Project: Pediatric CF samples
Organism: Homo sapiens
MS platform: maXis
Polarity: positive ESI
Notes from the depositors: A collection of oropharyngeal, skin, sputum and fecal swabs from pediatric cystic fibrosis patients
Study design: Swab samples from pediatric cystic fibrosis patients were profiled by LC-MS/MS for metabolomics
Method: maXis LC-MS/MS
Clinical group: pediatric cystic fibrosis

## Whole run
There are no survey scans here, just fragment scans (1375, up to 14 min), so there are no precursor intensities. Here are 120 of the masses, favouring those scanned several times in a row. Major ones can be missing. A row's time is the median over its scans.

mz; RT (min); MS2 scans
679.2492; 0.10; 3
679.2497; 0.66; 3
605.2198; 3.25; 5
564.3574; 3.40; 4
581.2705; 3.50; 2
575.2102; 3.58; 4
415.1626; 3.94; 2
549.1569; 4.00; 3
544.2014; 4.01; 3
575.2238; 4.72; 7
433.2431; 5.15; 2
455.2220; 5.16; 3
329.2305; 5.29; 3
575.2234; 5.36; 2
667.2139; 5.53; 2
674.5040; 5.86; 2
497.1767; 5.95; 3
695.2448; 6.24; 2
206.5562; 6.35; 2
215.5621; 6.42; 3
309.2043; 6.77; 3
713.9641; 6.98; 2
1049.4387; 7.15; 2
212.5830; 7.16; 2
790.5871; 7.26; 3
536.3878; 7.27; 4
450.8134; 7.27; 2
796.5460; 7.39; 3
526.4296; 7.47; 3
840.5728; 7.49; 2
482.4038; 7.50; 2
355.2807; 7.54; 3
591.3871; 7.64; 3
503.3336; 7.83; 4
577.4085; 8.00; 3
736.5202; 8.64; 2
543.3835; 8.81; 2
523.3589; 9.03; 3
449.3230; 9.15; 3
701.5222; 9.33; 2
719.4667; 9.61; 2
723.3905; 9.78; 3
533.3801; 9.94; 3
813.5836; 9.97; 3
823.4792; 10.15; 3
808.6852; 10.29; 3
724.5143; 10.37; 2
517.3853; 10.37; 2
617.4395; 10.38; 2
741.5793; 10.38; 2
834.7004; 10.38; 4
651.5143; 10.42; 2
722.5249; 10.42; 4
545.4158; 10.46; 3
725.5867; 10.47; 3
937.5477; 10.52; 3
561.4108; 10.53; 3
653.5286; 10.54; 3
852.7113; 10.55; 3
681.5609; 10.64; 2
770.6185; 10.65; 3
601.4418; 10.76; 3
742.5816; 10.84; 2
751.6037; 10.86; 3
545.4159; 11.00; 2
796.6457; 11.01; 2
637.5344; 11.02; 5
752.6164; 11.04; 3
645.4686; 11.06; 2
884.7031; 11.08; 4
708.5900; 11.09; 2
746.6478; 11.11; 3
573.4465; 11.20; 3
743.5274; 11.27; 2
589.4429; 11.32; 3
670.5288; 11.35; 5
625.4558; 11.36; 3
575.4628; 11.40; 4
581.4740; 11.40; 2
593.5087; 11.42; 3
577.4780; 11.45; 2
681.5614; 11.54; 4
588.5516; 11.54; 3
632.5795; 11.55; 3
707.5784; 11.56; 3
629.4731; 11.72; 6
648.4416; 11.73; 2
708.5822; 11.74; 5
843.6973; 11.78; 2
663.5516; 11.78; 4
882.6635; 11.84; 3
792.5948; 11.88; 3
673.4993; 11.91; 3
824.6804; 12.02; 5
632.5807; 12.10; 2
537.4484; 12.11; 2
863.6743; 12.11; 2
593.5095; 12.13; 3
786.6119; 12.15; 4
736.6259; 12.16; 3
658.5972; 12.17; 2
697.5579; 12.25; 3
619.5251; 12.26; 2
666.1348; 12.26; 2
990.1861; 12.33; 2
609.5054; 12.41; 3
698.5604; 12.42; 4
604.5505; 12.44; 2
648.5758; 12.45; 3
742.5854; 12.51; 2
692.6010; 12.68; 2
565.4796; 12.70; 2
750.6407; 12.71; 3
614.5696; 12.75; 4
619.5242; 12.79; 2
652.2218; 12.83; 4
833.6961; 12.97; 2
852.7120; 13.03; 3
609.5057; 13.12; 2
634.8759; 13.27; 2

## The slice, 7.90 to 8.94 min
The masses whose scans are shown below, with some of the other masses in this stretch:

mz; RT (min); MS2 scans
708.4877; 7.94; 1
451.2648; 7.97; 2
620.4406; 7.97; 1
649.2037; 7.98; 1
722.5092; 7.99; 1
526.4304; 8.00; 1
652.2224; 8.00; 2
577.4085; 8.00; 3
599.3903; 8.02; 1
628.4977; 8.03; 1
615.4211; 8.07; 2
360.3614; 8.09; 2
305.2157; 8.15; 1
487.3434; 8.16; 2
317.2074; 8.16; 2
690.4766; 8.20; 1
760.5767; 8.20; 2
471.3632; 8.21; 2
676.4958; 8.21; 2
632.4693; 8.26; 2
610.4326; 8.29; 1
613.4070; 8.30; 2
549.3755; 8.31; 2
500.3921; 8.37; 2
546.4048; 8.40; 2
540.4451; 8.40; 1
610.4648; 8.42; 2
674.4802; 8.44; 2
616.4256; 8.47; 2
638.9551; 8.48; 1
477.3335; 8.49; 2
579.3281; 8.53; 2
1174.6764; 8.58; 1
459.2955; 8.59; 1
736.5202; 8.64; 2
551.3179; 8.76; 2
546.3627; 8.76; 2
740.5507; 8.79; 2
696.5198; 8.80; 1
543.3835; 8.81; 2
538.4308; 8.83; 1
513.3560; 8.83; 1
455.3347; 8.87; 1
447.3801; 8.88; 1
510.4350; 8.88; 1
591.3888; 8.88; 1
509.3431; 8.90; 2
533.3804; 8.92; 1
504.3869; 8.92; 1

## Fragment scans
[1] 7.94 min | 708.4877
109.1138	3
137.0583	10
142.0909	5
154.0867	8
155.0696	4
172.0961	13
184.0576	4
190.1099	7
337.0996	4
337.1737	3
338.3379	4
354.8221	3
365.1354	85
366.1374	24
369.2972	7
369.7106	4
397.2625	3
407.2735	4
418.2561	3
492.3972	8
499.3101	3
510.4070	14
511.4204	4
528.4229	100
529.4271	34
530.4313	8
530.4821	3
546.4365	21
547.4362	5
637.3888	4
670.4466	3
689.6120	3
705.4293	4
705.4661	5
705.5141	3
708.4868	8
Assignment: Losses from the precursor: C6H10O5 to 546.4365, C6H12O6 to 528.4229. No formula scored well. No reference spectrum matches.

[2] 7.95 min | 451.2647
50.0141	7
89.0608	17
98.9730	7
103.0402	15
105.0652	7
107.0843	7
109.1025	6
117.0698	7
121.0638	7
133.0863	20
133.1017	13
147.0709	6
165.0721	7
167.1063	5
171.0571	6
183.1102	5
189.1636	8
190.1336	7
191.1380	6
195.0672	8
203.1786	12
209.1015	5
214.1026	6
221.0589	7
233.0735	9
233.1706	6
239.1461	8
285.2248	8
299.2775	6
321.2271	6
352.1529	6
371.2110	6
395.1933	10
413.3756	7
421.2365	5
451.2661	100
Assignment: By mass alone: 133.0863 C6H13O3+, 117.0698 C9H9+, 105.0652 C3H9N2O2+. No formula scored well. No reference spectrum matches.

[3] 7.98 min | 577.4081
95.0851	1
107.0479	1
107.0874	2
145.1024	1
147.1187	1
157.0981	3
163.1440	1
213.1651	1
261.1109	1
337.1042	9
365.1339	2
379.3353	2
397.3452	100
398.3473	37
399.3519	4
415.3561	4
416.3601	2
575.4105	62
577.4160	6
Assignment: Best ion formula, uncertain: C34H57O7+. A better scan would help confirm this. (p = 0.70).
Peaks: 397.3452: C28H45O+
Candidates for C34H56O7 [M+H]+, with the chance of each: CC(C)C(C)CCC(C)C1CCC2C3CC=C4CC(OC5OC(CO)C(O)C(O)C5O)CCC4(C)C3C(=O)CC12C 11%; CC1CCC2(CC3CC4C5CCC6CC(OC7OC(CO)C(O)C(O)C7O)CCC6(C)C5CCC4(C)C3C2C)OC1 7%; not listed 82%

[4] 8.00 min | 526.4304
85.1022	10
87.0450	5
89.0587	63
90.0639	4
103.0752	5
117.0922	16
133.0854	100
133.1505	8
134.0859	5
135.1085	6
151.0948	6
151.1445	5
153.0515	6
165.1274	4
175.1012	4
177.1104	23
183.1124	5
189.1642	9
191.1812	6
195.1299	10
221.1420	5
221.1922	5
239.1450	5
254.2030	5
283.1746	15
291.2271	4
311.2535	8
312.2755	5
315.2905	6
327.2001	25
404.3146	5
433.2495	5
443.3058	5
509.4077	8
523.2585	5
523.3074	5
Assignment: Best ion formula, uncertain: C27H60NO8+. (p = 0.81). Class: Organooxygen compounds.
Peaks: 327.2001: C14H31O8+; 283.1746: C12H27O7+; 189.1642: C14H21+; 165.1274: C11H17O+; 103.0752: C5H11O2+

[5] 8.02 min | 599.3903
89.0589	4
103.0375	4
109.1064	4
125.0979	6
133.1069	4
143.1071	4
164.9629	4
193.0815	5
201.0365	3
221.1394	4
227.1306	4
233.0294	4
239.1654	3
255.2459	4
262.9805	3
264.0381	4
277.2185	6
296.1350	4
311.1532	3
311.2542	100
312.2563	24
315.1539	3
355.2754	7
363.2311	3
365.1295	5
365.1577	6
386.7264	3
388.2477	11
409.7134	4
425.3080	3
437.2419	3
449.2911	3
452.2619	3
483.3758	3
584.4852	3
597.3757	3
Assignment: Best ion formula, uncertain: C34H56NaO7+. This ion alone may not settle the call. (p = 0.81).
Peaks: 311.2542: C17H36NaO3+

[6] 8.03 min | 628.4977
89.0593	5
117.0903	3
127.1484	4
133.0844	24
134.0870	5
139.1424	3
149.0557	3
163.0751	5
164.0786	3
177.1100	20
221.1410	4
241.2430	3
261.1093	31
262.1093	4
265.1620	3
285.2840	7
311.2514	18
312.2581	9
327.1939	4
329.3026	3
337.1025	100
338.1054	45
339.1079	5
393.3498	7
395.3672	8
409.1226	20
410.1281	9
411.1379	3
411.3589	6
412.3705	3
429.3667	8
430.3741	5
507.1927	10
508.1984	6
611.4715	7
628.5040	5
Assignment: Best ion formula, uncertain: C32H70NO10+. The call may need more than this one scan.

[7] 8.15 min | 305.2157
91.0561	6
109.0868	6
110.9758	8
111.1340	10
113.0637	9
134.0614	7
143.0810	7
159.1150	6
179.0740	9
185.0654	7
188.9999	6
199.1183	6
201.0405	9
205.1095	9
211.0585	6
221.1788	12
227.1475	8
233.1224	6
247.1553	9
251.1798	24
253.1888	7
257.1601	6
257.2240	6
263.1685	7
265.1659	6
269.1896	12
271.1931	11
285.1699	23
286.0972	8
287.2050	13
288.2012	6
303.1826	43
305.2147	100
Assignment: Losses from the precursor: H2O to 287.2050, C3H6 to 263.1685. No formula scored well. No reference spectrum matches.

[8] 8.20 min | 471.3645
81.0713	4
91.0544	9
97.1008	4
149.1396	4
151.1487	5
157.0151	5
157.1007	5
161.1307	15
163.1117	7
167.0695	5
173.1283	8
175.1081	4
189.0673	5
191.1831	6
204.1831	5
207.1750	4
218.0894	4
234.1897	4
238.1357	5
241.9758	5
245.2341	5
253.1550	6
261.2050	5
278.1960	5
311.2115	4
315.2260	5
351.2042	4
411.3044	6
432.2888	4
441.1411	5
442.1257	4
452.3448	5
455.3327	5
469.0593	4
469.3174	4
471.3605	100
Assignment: By mass alone: 163.1117 C11H15O+, 157.1007 C12H13+, 149.1396 C5H17N4O+, 97.1008 C7H13+, 91.0544 C7H7+. No formula scored well. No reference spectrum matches.

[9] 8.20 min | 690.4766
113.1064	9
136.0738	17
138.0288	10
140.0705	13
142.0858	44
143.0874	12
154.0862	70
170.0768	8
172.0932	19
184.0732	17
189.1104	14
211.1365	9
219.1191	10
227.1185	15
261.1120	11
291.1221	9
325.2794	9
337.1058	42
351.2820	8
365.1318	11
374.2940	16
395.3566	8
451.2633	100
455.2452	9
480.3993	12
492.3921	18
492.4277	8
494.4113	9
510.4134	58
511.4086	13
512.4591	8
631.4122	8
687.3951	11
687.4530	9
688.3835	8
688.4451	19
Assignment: Losses from the precursor: C6H12O6 to 510.4134. By mass alone: 154.0862 C8H12NO2+, 142.0858 C7H12NO2+, 140.0705 C7H10NO2+, 138.0288 C5H4N3O2+, 113.1064 C6H13N2+. No formula scored well. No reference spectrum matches.

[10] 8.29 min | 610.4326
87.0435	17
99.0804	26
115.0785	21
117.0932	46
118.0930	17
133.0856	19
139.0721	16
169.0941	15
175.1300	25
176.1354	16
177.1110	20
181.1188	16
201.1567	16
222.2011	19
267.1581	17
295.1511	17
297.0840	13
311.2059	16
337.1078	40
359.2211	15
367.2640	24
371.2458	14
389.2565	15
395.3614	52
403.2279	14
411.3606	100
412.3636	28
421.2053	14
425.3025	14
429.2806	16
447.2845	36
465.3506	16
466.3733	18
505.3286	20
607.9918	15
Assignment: By mass alone: 133.0856 C6H13O3+, 99.0804 C6H11O+, 87.0435 C4H7O2+. No formula scored well. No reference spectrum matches.

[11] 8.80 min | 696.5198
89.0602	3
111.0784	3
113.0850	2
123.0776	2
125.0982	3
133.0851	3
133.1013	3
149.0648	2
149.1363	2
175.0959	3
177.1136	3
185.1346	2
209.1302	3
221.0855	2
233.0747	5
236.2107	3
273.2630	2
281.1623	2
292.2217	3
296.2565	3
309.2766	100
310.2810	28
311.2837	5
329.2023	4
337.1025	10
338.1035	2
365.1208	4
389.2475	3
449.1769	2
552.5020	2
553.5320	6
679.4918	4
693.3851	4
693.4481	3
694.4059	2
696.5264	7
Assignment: Ion C36H74NO11+, likely [M+NH4]+ of C36H70O11; structure open. A better scan would help confirm this. (p = 0.73).
Peaks: 696.5264: precursor; 309.2766: C20H37O2+
Candidates for C36H70O11 [M+NH4]+, with the chance of each: CCCCCCCCC=CCCCCCCCC(=O)OCCOCCOCCOCCOCCOCCOCCOCCOCCO 39%; not listed 61%

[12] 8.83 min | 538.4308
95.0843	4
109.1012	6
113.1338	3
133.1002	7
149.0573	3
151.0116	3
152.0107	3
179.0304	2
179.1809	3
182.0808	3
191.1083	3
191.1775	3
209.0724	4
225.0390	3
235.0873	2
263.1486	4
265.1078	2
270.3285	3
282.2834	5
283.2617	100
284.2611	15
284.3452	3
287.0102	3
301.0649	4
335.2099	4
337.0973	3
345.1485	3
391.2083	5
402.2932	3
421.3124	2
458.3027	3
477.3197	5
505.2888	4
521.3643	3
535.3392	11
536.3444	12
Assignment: Tentatively CCCCCCCCCCCCCCCC(=O)OCCOCCOCCOCCOCCOCCO or a related isomer (C28H56O8, [M+NH4]+). A better scan would help confirm this. (p = 0.58).
Peaks: 283.2617: C18H35O2+; 263.1486: C12H23O6+; 133.1002: C10H13+; 109.1012: C8H13+

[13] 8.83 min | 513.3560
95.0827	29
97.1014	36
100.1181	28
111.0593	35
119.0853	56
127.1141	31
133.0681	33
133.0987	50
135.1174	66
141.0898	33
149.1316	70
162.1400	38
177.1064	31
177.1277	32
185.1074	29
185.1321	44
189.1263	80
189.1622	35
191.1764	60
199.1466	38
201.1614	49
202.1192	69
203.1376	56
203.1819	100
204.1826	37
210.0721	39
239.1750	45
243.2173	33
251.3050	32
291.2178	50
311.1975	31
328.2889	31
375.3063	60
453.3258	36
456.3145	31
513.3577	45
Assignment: Best ion formula, uncertain: C32H49O5+.

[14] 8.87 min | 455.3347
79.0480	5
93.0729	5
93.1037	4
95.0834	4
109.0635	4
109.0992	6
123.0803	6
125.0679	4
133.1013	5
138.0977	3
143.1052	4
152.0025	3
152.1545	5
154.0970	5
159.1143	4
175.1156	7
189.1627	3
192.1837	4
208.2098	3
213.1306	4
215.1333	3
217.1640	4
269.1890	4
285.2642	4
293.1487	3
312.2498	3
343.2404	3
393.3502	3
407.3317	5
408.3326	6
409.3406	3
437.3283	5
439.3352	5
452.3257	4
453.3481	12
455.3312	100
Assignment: Losses from the precursor: CH4S to 407.3317. By mass alone: 154.0970 C7H12N3O+, 133.1013 C10H13+, 123.0803 C8H11O+. No formula scored well. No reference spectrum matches.

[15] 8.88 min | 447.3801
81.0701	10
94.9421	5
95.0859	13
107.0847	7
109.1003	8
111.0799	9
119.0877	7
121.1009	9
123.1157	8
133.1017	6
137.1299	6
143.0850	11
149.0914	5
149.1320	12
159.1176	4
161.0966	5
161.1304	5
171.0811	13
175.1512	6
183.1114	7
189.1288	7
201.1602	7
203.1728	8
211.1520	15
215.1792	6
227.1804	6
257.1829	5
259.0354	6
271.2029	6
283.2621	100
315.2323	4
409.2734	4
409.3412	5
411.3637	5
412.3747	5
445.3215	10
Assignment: Best ion formula, uncertain: C29H51O3+. A better scan would help confirm this. (p = 0.87).
Peaks: 283.2621: C18H35O2+; 215.1792: C16H23+; 161.0966: C11H13O+; 149.1320: C11H17+; 143.0850: C11H11+; 133.1017: C10H13+; 123.1157: C9H15+; 121.1009: C9H13+; 111.0799: C7H11O+; 109.1003: C8H13+; 107.0847: C8H11+; 95.0859: C7H11+; 81.0701: C6H9+

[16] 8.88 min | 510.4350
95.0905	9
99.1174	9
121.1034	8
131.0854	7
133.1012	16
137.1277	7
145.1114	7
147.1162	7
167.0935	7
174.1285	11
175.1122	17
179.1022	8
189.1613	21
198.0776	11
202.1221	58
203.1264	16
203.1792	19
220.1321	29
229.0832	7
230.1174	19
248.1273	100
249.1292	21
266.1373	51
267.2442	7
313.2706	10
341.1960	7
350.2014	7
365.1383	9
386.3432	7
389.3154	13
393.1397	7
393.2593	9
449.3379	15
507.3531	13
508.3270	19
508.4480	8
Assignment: By mass alone: 147.1162 C11H15+, 133.1012 C10H13+, 131.0854 C10H11+. No formula scored well. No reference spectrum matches.

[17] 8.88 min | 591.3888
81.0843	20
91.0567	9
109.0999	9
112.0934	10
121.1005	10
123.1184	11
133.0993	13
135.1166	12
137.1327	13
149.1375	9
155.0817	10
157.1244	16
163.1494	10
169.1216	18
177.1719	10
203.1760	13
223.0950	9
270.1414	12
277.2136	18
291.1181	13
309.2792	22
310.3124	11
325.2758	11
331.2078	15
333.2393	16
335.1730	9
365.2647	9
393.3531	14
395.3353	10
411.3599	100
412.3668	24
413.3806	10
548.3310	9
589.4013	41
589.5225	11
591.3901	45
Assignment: By mass alone: 137.1327 C10H17+, 135.1166 C10H15+, 121.1005 C9H13+. No formula scored well. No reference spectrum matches.

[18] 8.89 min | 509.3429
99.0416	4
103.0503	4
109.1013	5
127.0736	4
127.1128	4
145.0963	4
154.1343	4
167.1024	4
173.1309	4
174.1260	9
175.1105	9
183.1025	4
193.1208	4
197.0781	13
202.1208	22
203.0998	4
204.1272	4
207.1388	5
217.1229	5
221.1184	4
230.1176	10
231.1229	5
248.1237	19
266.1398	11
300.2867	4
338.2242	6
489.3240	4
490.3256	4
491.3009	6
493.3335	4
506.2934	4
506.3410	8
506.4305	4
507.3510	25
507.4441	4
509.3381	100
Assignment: By mass alone: 145.0963 C6H13N2O2+, 109.1013 C8H13+. No formula scored well. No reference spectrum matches.

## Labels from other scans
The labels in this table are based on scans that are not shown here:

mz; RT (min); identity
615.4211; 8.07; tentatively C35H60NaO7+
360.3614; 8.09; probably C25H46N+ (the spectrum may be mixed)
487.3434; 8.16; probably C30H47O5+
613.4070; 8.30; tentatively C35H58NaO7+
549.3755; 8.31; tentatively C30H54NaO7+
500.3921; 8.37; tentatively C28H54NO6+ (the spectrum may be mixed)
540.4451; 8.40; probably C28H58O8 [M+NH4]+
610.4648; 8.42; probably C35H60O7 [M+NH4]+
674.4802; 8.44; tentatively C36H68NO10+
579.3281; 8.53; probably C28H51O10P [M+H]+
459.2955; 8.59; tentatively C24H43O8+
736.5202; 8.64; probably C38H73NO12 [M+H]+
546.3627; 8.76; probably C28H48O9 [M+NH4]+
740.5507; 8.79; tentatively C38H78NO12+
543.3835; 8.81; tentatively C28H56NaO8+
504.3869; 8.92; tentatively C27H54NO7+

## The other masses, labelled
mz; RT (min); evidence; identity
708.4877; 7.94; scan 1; unknown
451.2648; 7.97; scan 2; unknown
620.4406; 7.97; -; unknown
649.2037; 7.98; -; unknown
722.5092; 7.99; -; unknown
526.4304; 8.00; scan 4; tentatively C27H60NO8+
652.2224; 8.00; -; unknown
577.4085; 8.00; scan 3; tentatively C34H57O7+
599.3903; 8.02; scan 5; tentatively C34H56NaO7+
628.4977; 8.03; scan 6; tentatively C32H70NO10+
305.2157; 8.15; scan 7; unknown
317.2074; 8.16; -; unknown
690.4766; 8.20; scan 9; unknown
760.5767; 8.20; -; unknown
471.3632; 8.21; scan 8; unknown
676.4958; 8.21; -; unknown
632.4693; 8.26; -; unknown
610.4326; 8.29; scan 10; unknown
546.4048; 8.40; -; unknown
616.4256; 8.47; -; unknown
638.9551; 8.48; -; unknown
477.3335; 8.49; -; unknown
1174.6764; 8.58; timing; probably [2M+NH4]+ of the molecule that gives 579.3281 (C28H51O10P)
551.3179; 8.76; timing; probably [M+Na]+ of the molecule that gives 546.3627 (C28H48O9)
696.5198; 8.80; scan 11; probably C36H70O11 [M+NH4]+
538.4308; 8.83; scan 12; tentatively CCCCCCCCCCCCCCCC(=O)OCCOCCOCCOCCOCCOCCO or an isomer, C28H56O8 [M+NH4]+, usually a lab contaminant
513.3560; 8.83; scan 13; tentatively C32H49O5+
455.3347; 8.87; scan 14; unknown
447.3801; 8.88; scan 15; tentatively C29H51O3+
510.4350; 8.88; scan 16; unknown
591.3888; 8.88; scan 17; unknown
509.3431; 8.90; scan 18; unknown
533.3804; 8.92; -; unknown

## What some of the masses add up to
- At 8.53 min, 2 masses probably come from one molecule, C28H51O10P: 579.3281 [M+H]+ and 1174.6764 [2M+NH4]+.
- At 8.76 min, 2 masses probably come from one molecule, C28H48O9: 546.3627 [M+NH4]+ and 551.3179 [M+Na]+.